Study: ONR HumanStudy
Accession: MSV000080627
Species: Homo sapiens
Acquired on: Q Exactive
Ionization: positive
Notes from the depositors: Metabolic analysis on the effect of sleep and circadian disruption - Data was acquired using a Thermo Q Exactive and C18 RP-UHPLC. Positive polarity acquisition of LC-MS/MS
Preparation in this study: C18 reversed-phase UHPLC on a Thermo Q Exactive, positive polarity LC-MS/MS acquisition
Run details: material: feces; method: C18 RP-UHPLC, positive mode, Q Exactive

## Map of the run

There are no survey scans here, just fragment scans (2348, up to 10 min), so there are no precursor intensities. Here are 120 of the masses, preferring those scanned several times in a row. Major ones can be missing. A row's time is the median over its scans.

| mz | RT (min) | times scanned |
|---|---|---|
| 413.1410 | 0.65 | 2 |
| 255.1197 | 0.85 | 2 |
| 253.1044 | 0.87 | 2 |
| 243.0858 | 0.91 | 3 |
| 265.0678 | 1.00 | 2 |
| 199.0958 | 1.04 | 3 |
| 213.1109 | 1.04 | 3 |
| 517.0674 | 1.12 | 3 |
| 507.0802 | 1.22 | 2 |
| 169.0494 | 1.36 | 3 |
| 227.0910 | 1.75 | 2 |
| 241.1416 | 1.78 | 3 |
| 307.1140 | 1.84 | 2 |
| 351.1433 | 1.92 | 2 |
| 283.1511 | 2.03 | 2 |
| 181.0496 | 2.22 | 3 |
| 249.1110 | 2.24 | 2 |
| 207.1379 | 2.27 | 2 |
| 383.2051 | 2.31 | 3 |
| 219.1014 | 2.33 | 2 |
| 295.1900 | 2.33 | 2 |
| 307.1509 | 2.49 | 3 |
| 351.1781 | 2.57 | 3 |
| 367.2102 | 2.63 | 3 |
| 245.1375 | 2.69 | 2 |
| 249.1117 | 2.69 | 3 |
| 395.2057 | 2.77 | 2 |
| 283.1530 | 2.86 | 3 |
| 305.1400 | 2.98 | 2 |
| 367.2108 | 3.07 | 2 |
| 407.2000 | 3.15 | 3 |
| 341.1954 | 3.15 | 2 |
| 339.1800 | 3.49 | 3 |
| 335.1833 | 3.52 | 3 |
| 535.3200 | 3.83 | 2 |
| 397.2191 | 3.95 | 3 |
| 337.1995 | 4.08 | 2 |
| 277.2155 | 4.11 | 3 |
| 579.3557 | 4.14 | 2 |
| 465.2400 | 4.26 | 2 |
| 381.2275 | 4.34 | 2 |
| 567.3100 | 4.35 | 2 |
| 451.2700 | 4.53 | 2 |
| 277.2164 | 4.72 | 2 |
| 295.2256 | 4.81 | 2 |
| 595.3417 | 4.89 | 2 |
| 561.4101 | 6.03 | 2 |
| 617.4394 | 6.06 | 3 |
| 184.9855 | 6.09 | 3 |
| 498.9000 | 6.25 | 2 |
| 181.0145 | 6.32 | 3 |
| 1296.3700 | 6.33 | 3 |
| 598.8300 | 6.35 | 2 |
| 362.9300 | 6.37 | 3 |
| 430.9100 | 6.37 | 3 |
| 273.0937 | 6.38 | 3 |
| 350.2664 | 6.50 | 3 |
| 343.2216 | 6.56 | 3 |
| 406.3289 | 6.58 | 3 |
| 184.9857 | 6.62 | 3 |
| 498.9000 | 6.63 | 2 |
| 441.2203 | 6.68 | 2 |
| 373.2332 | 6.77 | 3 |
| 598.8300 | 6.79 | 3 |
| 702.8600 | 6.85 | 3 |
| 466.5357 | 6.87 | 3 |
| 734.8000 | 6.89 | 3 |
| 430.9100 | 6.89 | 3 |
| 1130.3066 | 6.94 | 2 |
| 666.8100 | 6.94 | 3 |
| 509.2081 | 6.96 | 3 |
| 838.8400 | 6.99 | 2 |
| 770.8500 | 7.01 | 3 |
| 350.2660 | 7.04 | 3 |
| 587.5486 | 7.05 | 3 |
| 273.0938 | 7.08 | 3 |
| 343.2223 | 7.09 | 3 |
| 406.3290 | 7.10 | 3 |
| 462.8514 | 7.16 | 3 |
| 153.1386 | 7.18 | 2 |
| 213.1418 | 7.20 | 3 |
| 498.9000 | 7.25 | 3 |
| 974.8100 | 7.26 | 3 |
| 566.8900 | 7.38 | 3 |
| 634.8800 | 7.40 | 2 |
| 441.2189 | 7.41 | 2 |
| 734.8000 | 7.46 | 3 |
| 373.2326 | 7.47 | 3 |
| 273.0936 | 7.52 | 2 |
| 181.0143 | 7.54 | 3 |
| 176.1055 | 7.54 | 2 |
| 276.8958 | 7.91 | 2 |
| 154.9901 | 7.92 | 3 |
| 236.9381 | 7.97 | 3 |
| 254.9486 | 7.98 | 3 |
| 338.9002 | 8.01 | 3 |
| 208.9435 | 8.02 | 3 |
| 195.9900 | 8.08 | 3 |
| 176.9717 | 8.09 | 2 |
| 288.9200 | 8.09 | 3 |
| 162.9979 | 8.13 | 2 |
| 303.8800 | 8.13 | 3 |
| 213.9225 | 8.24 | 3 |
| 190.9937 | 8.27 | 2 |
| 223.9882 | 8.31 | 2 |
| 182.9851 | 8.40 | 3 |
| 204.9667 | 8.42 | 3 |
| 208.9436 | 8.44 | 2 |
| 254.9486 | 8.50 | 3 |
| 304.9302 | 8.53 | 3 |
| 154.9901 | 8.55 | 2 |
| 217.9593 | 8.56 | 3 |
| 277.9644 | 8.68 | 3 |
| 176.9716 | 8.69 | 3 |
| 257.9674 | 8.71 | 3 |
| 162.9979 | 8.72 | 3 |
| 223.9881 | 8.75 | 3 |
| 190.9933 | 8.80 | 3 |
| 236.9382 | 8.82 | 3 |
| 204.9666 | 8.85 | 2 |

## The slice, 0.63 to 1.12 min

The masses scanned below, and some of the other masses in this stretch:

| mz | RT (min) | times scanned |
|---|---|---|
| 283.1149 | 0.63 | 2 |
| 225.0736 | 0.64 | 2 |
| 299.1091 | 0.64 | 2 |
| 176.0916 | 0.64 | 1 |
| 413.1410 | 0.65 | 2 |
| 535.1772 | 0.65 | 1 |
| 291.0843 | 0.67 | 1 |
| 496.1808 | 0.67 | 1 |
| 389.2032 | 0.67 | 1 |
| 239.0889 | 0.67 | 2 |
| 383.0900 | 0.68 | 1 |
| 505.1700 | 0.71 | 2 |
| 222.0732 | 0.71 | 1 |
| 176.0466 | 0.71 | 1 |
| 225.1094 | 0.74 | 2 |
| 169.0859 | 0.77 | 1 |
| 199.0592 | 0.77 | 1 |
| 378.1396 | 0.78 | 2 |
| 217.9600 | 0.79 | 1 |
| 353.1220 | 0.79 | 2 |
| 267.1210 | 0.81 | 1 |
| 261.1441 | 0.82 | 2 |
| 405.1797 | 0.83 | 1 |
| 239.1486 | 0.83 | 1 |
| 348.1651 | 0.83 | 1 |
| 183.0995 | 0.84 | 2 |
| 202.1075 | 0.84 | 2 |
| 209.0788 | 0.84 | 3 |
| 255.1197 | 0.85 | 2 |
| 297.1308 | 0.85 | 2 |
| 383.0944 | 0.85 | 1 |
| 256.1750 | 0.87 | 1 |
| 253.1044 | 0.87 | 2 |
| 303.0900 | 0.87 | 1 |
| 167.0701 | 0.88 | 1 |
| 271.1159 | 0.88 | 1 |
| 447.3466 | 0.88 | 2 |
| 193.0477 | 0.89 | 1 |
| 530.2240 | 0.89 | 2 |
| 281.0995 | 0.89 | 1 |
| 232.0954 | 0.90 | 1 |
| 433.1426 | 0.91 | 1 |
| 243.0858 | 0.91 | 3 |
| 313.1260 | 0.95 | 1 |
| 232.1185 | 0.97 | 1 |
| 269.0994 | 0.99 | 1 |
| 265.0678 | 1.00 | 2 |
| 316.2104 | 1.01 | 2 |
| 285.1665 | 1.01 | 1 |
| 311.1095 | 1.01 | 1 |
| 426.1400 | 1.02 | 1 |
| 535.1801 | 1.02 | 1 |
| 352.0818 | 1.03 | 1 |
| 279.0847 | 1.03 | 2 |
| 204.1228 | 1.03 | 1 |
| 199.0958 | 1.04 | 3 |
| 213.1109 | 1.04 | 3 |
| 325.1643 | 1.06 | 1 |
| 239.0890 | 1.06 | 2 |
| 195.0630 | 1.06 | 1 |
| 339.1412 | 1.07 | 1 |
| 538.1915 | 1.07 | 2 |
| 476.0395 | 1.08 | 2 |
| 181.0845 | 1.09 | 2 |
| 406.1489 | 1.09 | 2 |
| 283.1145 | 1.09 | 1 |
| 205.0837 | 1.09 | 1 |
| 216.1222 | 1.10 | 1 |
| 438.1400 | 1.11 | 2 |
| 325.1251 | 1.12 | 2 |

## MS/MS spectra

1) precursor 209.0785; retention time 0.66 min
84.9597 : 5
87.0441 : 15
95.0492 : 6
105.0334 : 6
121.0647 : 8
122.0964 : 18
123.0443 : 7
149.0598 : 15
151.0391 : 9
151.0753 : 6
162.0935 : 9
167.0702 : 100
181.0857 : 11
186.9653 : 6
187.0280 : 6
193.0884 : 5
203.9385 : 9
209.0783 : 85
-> Ranked ion formulas (unconfirmed): C11H13O4+ 0.12. Fragments with one fitting formula: 87.0441 C4H7O2+.

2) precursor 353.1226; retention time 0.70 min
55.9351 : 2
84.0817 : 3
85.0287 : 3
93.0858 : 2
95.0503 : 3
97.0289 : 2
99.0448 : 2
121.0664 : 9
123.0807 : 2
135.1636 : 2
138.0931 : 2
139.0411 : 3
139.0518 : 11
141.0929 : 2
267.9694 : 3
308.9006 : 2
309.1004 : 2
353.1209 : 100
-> Fragments with one fitting formula: 85.0287 C4H5O2+, 84.0817 C5H10N+. Commonly read as 84.0817 (lysine or pipecolate immonium), though other structures fit.

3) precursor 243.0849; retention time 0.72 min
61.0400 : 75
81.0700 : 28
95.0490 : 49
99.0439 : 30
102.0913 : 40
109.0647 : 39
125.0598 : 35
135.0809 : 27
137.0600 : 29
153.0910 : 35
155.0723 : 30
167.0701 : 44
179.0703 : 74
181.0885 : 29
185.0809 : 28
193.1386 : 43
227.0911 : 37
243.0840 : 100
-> C11H15O6+; most likely C11H14O6 as [M+H]+. No structure assigned. This scan alone may not settle the call. (p = 0.75).
Assigned peaks: 81.0700 C6H9+ (C5H6O6 lost) | 95.0490 C6H7O+ (C5H8O5 lost) | 99.0439 C5H7O2+ (C6H8O4 lost) | 109.0647 C7H9O+ (C4H6O5 lost) | 125.0598 C7H9O2+ (C4H6O4 lost) | 137.0600 C8H9O2+ (C3H6O4 lost) | 153.0910 C9H13O2+ (C2H2O4 lost) | 167.0701 C9H11O3+ (C2H4O3 lost) | 179.0703 C10H11O3+ (CH2O2 + H2O lost) | 185.0809 C9H13O4+ (C2H2O2 lost) | 243.0840 C11H15O6+ (precursor)
Ranked candidates for C11H14O6 [M+H]+: 35% 2,3-dihydroxy-1-(4-hydroxy-3,5-dimethoxyphenyl)propan-1-one, COc1cc(C(=O)C(O)CO)cc(OC)c1O | 3% methyl 2-hydroxy-2-(4-hydroxy-3,5-dimethoxyphenyl)acetate, COC(=O)C(O)c1cc(OC)c(O)c(OC)c1 | 62% something else

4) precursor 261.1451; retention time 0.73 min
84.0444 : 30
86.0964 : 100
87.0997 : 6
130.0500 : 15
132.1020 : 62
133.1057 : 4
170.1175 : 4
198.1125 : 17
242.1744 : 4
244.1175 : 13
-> Level 2: gamma-Glutamylleucine | C11H20N2O5 | [M+H]+ | CC(C)CC(N=C(O)CCC(N)C(=O)O)C(=O)O No standard was run, so an isomer is possible.
Assigned peaks: 84.0444 C4H6NO+ (C7H15NO4 lost) | 86.0964 C5H12N+ (C6H9NO5 lost) | 130.0500 C5H8NO3+ (C6H13NO2 lost) | 132.1020 C6H14NO2+ (C5H7NO3 lost) | 170.1175 C9H16NO2+ (C2H5NO3 lost) | 198.1125 C10H16NO3+ (CH5NO2 lost) | 244.1175 C11H18NO5+ (NH3 lost)

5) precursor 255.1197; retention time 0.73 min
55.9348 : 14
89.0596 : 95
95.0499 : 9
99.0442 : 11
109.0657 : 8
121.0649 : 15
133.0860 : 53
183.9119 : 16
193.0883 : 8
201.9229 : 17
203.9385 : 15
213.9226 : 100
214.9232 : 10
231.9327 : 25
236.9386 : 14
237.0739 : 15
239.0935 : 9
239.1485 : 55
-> Ion formula probably C13H19O5+. The call may need more than this one scan.

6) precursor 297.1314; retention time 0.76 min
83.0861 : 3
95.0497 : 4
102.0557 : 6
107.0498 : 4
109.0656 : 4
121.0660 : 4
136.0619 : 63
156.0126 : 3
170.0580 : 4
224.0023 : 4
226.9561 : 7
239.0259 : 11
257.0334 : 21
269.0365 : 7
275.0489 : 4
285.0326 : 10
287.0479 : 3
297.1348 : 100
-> Fragments with one fitting formula: 102.0557 C4H8NO2+, 83.0861 C6H11+.

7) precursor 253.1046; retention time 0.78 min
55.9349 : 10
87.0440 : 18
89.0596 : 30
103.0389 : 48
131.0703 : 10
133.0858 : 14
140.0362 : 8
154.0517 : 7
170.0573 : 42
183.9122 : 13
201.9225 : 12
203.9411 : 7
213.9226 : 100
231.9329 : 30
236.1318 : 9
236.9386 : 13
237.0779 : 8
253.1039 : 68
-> Ion formula probably C11H18NaO5+. The call may need more than this one scan.

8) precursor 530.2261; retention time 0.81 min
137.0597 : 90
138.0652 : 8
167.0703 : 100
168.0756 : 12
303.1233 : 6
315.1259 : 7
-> C24H36NO12+; most likely C24H32O12 as [M+NH4]+. No structure assigned. (p = 0.99).
Assigned peaks: 137.0597 C8H9O2+ | 167.0703 C9H11O3+ | 303.1233 C17H19O5+ | 315.1259 C11H23O10+

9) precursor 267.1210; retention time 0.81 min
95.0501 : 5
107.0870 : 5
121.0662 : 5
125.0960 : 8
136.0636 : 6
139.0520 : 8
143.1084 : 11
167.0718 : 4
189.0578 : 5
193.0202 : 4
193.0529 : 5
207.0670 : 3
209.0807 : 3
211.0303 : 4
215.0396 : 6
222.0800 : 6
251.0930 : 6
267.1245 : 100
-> Fragments with one fitting formula: 107.0870 C8H11+.

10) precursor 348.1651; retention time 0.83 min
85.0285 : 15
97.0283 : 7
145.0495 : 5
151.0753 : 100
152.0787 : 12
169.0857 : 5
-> Likely COc1cc(CCO)ccc1OC1OC(CO)C(O)C(O)C1O or a close isomer (C15H22O8, [M+NH4]+). (p = 0.80). Likely class: Organooxygen compounds.
Assigned peaks: 85.0285 C4H5O2+ | 97.0283 C5H5O2+ | 145.0495 C6H9O4+ | 151.0753 C9H11O2+ (C6H15NO6 lost) | 169.0857 C9H13O3+ (C6H13NO5 lost)
Ranked candidates for C15H22O8 [M+NH4]+: 12% COc1cc(CCO)ccc1OC1OC(CO)C(O)C(O)C1O | 8% COc1cc(CCOC2OC(CO)C(O)C(O)C2O)ccc1O | 3% COc1ccc(CCO)cc1OC1OC(CO)C(O)C(O)C1O (in silico) | 77% something else

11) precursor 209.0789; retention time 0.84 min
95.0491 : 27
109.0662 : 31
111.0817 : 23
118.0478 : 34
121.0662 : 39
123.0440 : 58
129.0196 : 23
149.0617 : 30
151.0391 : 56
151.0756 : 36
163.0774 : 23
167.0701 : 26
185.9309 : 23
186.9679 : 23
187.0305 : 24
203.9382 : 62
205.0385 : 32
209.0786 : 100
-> Ion formula probably C11H13O4+. (p = 0.68).
Assigned peaks: 95.0491 C6H7O+ (C5H6O3 lost) | 109.0662 C7H9O+ (C4H4O3 lost) | 111.0817 C7H11O+ (C4H2O3 lost) | 121.0662 C8H9O+ (C3H4O3 lost) | 123.0440 C7H7O2+ (C4H6O2 lost) | 129.0196 C5H5O4+ (C6H8 lost) | 151.0391 C8H7O3+ (C3H6O lost) | 151.0756 C9H11O2+ (C2H2O2 lost) | 167.0701 C9H11O3+ (C2H2O lost) | 209.0786 C11H13O4+ (precursor)

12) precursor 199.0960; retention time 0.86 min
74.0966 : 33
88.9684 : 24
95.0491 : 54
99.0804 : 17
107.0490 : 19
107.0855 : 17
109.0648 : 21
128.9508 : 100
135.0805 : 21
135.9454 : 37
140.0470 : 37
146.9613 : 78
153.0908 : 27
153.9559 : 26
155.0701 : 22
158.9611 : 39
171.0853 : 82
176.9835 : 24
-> C10H15O4+; most likely C10H14O4 as [M+H]+. No structure assigned. Much of the strong signal is not assigned to this ion.

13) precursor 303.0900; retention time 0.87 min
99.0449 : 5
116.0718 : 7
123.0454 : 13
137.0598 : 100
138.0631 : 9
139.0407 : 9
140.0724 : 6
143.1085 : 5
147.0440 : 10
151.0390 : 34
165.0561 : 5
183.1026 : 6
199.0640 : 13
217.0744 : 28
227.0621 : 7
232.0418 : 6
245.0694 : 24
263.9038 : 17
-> Ion formula probably C16H15O6+. (p = 0.74).
Assigned peaks: 99.0449 C5H7O2+ | 123.0454 C7H7O2+ (C9H8O4 lost) | 137.0598 C8H9O2+ (C8H6O4 lost) | 147.0440 C9H7O2+ (C7H8O4 lost) | 151.0390 C8H7O3+ (C8H8O3 lost) | 165.0561 C9H9O3+ (C7H6O3 lost)

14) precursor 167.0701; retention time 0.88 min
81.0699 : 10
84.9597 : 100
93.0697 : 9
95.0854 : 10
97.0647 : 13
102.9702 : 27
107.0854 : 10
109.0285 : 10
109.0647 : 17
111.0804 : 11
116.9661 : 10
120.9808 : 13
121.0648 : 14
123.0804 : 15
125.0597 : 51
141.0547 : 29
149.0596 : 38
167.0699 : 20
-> C9H11O3+; most likely C9H10O3 as [M+H]+. No structure assigned. (p = 0.83).
Assigned peaks: 81.0699 C6H9+ (C3H2O3 lost) | 93.0697 C7H9+ (C2H2O3 lost) | 95.0854 C7H11+ (C2O3 lost) | 97.0647 C6H9O+ (C3H2O2 lost) | 109.0285 C6H5O2+ (C3H6O lost) | 109.0647 C7H9O+ (C2H2O2 lost) | 111.0804 C7H11O+ (C2O2 lost) | 121.0648 C8H9O+ (CH2O2 lost) | 125.0597 C7H9O2+ (C2H2O lost) | 141.0547 C7H9O3+ (C2H2 lost) | 149.0596 C9H9O2+ (H2O lost) | 167.0699 C9H11O3+ (precursor)
Ranked candidates for C9H10O3 [M+H]+: 6% 3-phenyllactic acid, O=C(O)C(O)Cc1ccccc1 | 4% 3-[5-(hydroxymethyl)furan-2-yl]-2-methylprop-2-enal, CC(C=O)=Cc1ccc(CO)o1 | 90% something else

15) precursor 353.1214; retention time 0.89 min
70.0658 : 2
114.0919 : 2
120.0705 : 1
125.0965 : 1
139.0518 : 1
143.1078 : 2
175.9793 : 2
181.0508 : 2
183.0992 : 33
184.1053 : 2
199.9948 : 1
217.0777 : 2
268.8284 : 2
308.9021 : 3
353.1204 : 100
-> Comes out with scan 10, and together they fit one molecule, C15H22O8, as [M+NH4]+ there and [M+Na]+ here. Likely COc1cc(CCO)ccc1OC1OC(CO)C(O)C(O)C1O or a close isomer (C15H22O8, [M+Na]+). This ion alone may not settle the call. (p = 0.75).
Assigned peaks: 143.1078 C8H15O2+ | 181.0508 C9H9O4+ (C6H13NaO4 lost) | 183.0992 C8H16NaO3+ (C7H6O5 lost) | 353.1204 C15H22NaO8+ (precursor)

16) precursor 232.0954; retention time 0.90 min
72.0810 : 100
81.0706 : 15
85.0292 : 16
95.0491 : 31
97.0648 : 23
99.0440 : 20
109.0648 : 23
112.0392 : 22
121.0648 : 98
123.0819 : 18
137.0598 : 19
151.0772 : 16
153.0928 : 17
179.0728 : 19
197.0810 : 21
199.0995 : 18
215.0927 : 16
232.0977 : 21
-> Ranked ion formulas (unconfirmed): C13H14NO3+ 0.39. Fragments with one fitting formula: 85.0292 C4H5O2+, 81.0706 C6H9+, 72.0810 C4H10N+.

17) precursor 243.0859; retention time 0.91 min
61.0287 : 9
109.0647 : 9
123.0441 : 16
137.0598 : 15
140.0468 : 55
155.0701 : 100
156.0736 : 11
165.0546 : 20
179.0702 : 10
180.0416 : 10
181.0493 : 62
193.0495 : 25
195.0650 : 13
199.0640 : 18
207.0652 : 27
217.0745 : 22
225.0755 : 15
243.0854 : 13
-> C11H15O6+; most likely C11H14O6 as [M+H]+. No structure assigned. (p = 0.96). Likely class: Organooxygen compounds.
Assigned peaks: 61.0287 C2H5O2+ (C9H10O4 lost) | 109.0647 C7H9O+ (C4H6O5 lost) | 123.0441 C7H7O2+ (C4H8O4 lost) | 137.0598 C8H9O2+ (C3H6O4 lost) | 155.0701 C8H11O3+ (C3H4O3 lost) | 165.0546 C9H9O3+ (C2H6O3 lost) | 179.0702 C10H11O3+ (CH2O2 + H2O lost) | 181.0493 C9H9O4+ (C2H6O2 lost) | 193.0495 C10H9O4+ | 195.0650 C10H11O4+ (CH4O2 lost) | 207.0652 C11H11O4+ (2 H2O lost) | 225.0755 C11H13O5+ (H2O lost) | 243.0854 C11H15O6+ (precursor)
Ranked candidates for C11H14O6 [M+H]+: 48% 2,3-dihydroxy-1-(4-hydroxy-3,5-dimethoxyphenyl)propan-1-one, COc1cc(C(=O)C(O)CO)cc(OC)c1O | 4% methyl 2-hydroxy-2-(4-hydroxy-3,5-dimethoxyphenyl)acetate, COC(=O)C(O)c1cc(OC)c(O)c(OC)c1 | 48% something else

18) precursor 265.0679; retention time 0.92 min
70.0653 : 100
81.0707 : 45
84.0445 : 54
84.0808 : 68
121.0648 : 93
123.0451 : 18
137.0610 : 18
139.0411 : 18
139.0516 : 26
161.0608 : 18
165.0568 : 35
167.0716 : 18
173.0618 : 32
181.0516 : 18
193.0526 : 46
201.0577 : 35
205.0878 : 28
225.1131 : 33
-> Ranked ion formulas (unconfirmed): C9H17N2O3S2+ 0.18. Fragments with one fitting formula: 84.0808 C5H10N+, 81.0707 C6H9+, 70.0653 C4H8N+. Commonly read as 84.0808 (lysine or pipecolate immonium), 70.0653 (proline immonium), though other structures fit.

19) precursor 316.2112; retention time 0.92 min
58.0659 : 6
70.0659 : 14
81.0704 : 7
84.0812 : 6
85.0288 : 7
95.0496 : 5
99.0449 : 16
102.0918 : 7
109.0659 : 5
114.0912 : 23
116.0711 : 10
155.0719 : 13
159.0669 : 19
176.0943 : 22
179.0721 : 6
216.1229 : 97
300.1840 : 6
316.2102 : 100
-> C16H30NO5+; most likely C16H29NO5 as [M+H]+. No structure assigned. (p = 0.75).
Assigned peaks: 58.0659 C3H8N+ | 70.0659 C4H8N+ | 81.0704 C6H9+ | 84.0812 C5H10N+ | 85.0288 C4H5O2+ | 95.0496 C6H7O+ | 99.0449 C5H7O2+ | 102.0918 C5H12NO+ | 109.0659 C7H9O+ | 114.0912 C6H12NO+ | 116.0711 C5H10NO2+ | 216.1229 C10H18NO4+ (C6H12O lost) | 316.2102 C16H30NO5+ (precursor)
Ranked candidates for C16H29NO5 [M+H]+: 38% COC(=O)CCC(=O)OCCN1C(C)(C)CC(O)CC1(C)C | 25% C=C(CC(=O)OC)OOCCN1C(C)(C)CC(O)CC1(C)C | 37% something else

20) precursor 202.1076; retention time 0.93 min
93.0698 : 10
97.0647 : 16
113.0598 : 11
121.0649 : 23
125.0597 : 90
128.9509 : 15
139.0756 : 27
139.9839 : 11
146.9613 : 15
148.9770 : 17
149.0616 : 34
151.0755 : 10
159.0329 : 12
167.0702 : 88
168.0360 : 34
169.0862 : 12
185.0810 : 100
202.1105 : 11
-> C9H16NO4+; most likely C9H12O4 as [M+NH4]+. No structure assigned. (p = 0.91).
Assigned peaks: 93.0698 C7H9+ (C2H7NO4 lost) | 97.0647 C6H9O+ (C3H7NO3 lost) | 113.0598 C6H9O2+ (C3H7NO2 lost) | 121.0649 C8H9O+ | 125.0597 C7H9O2+ (C2H7NO2 lost) | 139.0756 C8H11O2+ (CH5NO2 lost) | 167.0702 C9H11O3+ (H2O + NH3 lost) | 185.0810 C9H13O4+ (NH3 lost)

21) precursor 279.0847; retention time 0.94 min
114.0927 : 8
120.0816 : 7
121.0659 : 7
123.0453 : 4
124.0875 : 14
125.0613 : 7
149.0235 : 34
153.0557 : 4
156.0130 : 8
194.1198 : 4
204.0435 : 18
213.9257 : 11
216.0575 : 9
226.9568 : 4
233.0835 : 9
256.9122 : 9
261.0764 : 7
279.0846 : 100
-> Fragments with one fitting formula: 125.0613 C7H9O2+, 114.0927 C6H12NO+.

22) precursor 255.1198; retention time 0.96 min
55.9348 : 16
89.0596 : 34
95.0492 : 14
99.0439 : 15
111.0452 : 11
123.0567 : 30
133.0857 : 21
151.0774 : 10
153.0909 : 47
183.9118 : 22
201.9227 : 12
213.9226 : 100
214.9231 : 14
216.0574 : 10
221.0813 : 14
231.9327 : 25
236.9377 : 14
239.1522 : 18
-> Ion formula probably C13H19O5+. The call may need more than this one scan.

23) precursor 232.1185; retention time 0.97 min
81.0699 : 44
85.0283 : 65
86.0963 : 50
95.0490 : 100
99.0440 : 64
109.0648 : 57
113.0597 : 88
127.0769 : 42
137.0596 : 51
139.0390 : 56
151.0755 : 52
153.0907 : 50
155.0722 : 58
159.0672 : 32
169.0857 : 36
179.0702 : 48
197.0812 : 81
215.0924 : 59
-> Ion formula C10H18NO5+; adduct and structure open. (p = 1.00).
Assigned peaks: 81.0699 C6H9+ (C4H9NO5 lost) | 85.0283 C4H5O2+ (C6H13NO3 lost) | 95.0490 C6H7O+ (C4H11NO4 lost) | 99.0440 C5H7O2+ (C5H11NO3 lost) | 109.0648 C7H9O+ (C3H9NO4 lost) | 113.0597 C6H9O2+ (C4H9NO3 lost) | 127.0769 C7H11O2+ (C3H7NO3 lost) | 137.0596 C8H9O2+ | 139.0390 C7H7O3+ | 151.0755 C9H11O2+ | 153.0907 C9H13O2+ (CH5NO3 lost) | 169.0857 C9H13O3+ (CH5NO2 lost) | 179.0702 C10H11O3+ (2 H2O + NH3 lost) | 197.0812 C10H13O4+ (H2O + NH3 lost) | 215.0924 C10H15O5+ (NH3 lost)

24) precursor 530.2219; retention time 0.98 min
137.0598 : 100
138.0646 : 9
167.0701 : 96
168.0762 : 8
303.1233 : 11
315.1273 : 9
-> C24H36NO12+; most likely C24H32O12 as [M+NH4]+. No structure assigned. (p = 0.99).
Assigned peaks: 137.0598 C8H9O2+ | 167.0701 C9H11O3+ | 303.1233 C17H19O5+ | 315.1273 C11H23O10+

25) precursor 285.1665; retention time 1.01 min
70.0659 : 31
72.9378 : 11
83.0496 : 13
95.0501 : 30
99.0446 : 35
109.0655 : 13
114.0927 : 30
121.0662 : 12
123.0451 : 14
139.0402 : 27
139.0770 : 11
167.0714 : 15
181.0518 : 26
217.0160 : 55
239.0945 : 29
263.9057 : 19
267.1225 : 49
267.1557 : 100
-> Neutral losses: H2O to 267.1557. Fragments with one fitting formula: 114.0927 C6H12NO+, 70.0659 C4H8N+. Commonly read as 70.0659 (proline immonium), though other structures fit.

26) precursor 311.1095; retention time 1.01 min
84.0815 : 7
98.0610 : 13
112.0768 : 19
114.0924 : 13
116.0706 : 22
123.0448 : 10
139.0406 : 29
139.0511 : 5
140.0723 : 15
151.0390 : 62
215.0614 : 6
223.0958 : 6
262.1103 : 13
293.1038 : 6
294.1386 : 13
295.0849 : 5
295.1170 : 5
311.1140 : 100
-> Fragments with one fitting formula: 140.0723 C7H10NO2+, 116.0706 C5H10NO2+, 84.0815 C5H10N+.

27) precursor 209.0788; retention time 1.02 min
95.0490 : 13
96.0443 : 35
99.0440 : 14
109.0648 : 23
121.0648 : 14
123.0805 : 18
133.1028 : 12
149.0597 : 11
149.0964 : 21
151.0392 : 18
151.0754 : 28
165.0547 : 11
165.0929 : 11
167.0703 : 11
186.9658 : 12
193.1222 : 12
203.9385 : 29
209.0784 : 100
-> Ion formula probably C9H14NaO4+. Possibly formed in the source.

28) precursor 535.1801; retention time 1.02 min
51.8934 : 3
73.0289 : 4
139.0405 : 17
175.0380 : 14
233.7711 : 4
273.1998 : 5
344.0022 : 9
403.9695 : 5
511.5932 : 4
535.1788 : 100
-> Ion formula probably C24H32NaO12+. This scan alone may not settle the call. (p = 0.82).
Assigned peaks: 73.0289 C3H5O2+ | 139.0405 C7H7O3+ | 535.1788 C24H32NaO12+ (precursor)

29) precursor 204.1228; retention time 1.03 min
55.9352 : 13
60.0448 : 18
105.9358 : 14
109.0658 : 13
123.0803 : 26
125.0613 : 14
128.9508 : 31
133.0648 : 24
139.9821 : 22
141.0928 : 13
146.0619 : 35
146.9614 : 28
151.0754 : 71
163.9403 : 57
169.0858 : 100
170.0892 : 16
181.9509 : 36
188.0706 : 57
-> C9H18NO4+; most likely C9H14O4 as [M+NH4]+. No structure assigned. Much of the strong signal is not assigned to this ion.

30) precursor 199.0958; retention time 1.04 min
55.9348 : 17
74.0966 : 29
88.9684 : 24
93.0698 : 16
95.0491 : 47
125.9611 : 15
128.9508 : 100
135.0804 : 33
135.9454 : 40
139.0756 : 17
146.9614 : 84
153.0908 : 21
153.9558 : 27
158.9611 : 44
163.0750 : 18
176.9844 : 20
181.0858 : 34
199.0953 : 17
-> C10H15O4+; most likely C10H14O4 as [M+H]+. No structure assigned. Much of the strong signal is not assigned to this ion.

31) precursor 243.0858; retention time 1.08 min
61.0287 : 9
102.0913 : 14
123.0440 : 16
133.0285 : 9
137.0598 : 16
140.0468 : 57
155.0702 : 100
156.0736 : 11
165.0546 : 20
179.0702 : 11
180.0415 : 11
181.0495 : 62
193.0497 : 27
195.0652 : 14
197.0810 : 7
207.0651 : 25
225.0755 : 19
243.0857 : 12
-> C11H15O6+; most likely C11H14O6 as [M+H]+. No structure assigned. (p = 0.98). Likely class: Organooxygen compounds.
Assigned peaks: 61.0287 C2H5O2+ (C9H10O4 lost) | 123.0440 C7H7O2+ (C4H8O4 lost) | 133.0285 C8H5O2+ | 137.0598 C8H9O2+ (C3H6O4 lost) | 155.0702 C8H11O3+ (C3H4O3 lost) | 165.0546 C9H9O3+ (C2H6O3 lost) | 179.0702 C10H11O3+ (CH2O2 + H2O lost) | 181.0495 C9H9O4+ (C2H6O2 lost) | 193.0497 C10H9O4+ | 195.0652 C10H11O4+ (CH4O2 lost) | 197.0810 C10H13O4+ (CH2O2 lost) | 207.0651 C11H11O4+ (2 H2O lost) | 225.0755 C11H13O5+ (H2O lost) | 243.0857 C11H15O6+ (precursor)
Ranked candidates for C11H14O6 [M+H]+: 48% 2,3-dihydroxy-1-(4-hydroxy-3,5-dimethoxyphenyl)propan-1-one, COc1cc(C(=O)C(O)CO)cc(OC)c1O | 4% methyl 2-hydroxy-2-(4-hydroxy-3,5-dimethoxyphenyl)acetate, COC(=O)C(O)c1cc(OC)c(O)c(OC)c1 | 48% something else

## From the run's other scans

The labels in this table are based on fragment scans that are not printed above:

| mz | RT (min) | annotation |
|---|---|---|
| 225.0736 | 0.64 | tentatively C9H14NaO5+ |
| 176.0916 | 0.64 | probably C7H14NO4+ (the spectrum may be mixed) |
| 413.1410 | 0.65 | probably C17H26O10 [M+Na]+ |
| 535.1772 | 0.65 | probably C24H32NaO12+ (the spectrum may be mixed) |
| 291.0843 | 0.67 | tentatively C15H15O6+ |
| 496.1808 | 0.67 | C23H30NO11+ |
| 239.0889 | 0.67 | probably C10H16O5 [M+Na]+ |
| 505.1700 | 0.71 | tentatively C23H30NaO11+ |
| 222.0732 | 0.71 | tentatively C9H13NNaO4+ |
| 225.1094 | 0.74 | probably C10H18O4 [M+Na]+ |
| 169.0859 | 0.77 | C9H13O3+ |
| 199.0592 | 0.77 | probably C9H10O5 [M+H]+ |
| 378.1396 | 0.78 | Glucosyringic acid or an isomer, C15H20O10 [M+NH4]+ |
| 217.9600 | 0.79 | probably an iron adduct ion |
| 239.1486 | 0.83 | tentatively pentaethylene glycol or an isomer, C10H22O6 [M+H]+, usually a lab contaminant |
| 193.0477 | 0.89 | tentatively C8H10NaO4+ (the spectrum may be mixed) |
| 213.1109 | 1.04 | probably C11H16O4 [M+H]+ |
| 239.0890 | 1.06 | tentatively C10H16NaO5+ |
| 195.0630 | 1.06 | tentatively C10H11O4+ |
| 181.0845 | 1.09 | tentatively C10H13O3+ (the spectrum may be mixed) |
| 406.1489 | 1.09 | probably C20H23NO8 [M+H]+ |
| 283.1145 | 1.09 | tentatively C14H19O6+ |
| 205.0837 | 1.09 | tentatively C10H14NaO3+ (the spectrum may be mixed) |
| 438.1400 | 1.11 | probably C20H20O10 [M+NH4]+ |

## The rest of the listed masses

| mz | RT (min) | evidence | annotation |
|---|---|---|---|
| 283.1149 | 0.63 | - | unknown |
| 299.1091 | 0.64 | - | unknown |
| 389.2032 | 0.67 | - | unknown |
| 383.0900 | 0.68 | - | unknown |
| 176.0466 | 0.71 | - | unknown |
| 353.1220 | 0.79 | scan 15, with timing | probably [M+Na]+ of the molecule that gives 348.1651 (likely COc1cc(CCO)ccc1OC1OC(CO)C(O)C(O)C1O or an isomer) |
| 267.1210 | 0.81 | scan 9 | unknown |
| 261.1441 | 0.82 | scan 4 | putatively gamma-Glutamylleucine or an isomer, C11H20N2O5 [M+H]+ |
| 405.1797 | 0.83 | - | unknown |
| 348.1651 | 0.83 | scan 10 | likely COc1cc(CCO)ccc1OC1OC(CO)C(O)C(O)C1O or an isomer, C15H22O8 [M+NH4]+ |
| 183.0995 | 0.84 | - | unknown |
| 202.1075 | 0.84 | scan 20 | probably C9H12O4 [M+NH4]+ |
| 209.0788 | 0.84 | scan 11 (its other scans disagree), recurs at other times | tentatively C11H13O4+ (perhaps background, or a peak's tail) |
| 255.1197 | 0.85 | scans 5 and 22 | tentatively C13H19O5+ |
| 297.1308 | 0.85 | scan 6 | unknown |
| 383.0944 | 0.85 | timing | probably [M+Na]+ of the molecule that gives 378.1396 (Glucosyringic acid or an isomer) |
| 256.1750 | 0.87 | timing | probably [M+NH4]+ of the molecule that gives 239.1486 (tentatively pentaethylene glycol or an isomer), usually a lab contaminant |
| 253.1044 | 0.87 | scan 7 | tentatively C11H18NaO5+ |
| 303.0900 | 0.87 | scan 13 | tentatively C16H15O6+ |
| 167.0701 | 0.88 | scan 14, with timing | probably [M+H-H2O]+ of the molecule that gives 202.1075 (C9H12O4) |
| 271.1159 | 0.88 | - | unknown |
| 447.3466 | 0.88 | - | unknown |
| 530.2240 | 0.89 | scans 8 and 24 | probably C24H32O12 [M+NH4]+ |
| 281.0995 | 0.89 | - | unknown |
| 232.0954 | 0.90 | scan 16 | unknown |
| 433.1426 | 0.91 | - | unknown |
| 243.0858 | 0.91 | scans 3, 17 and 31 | probably C11H14O6 [M+H]+ |
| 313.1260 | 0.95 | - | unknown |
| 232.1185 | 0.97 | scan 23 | C10H18NO5+ |
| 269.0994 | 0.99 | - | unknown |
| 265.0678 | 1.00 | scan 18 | unknown |
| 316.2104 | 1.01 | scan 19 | probably C16H29NO5 [M+H]+ |
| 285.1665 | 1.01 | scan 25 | unknown |
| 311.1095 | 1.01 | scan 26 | unknown |
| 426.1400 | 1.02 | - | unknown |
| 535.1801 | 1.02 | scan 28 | tentatively C24H32NaO12+ |
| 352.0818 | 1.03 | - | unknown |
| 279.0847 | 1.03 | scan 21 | unknown |
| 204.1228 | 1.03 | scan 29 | probably C9H14O4 [M+NH4]+ (the spectrum may be mixed) |
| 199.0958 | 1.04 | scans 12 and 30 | probably C10H14O4 [M+H]+ (the spectrum may be mixed) |
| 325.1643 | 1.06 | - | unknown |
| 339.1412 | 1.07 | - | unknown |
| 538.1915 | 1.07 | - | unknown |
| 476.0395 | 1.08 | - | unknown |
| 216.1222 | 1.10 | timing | probably [M+NH4]+ of the molecule that gives 199.0958 (C10H14O4) |
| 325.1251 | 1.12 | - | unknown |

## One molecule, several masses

- At 0.78 min, 2 masses probably come from one molecule, Glucosyringic acid or an isomer (C15H20O10): 378.1396 [M+NH4]+ and 383.0944 [M+Na]+.
- At 0.83 min, 2 masses probably come from one molecule, tentatively pentaethylene glycol or an isomer (C10H22O6), usually a lab contaminant: 239.1486 [M+H]+ and 256.1750 [M+NH4]+.
- At 0.83 min, 2 masses probably come from one molecule, likely COc1cc(CCO)ccc1OC1OC(CO)C(O)C(O)C1O or an isomer (C15H22O8): 348.1651 [M+NH4]+ and 353.1220 [M+Na]+.
- At 0.84 min, 2 masses probably come from one molecule, C9H12O4: 202.1075 [M+NH4]+ and 167.0701 [M+H-H2O]+.
- At 1.04 min, 2 masses probably come from one molecule, C10H14O4: 199.0958 [M+H]+ and 216.1222 [M+NH4]+.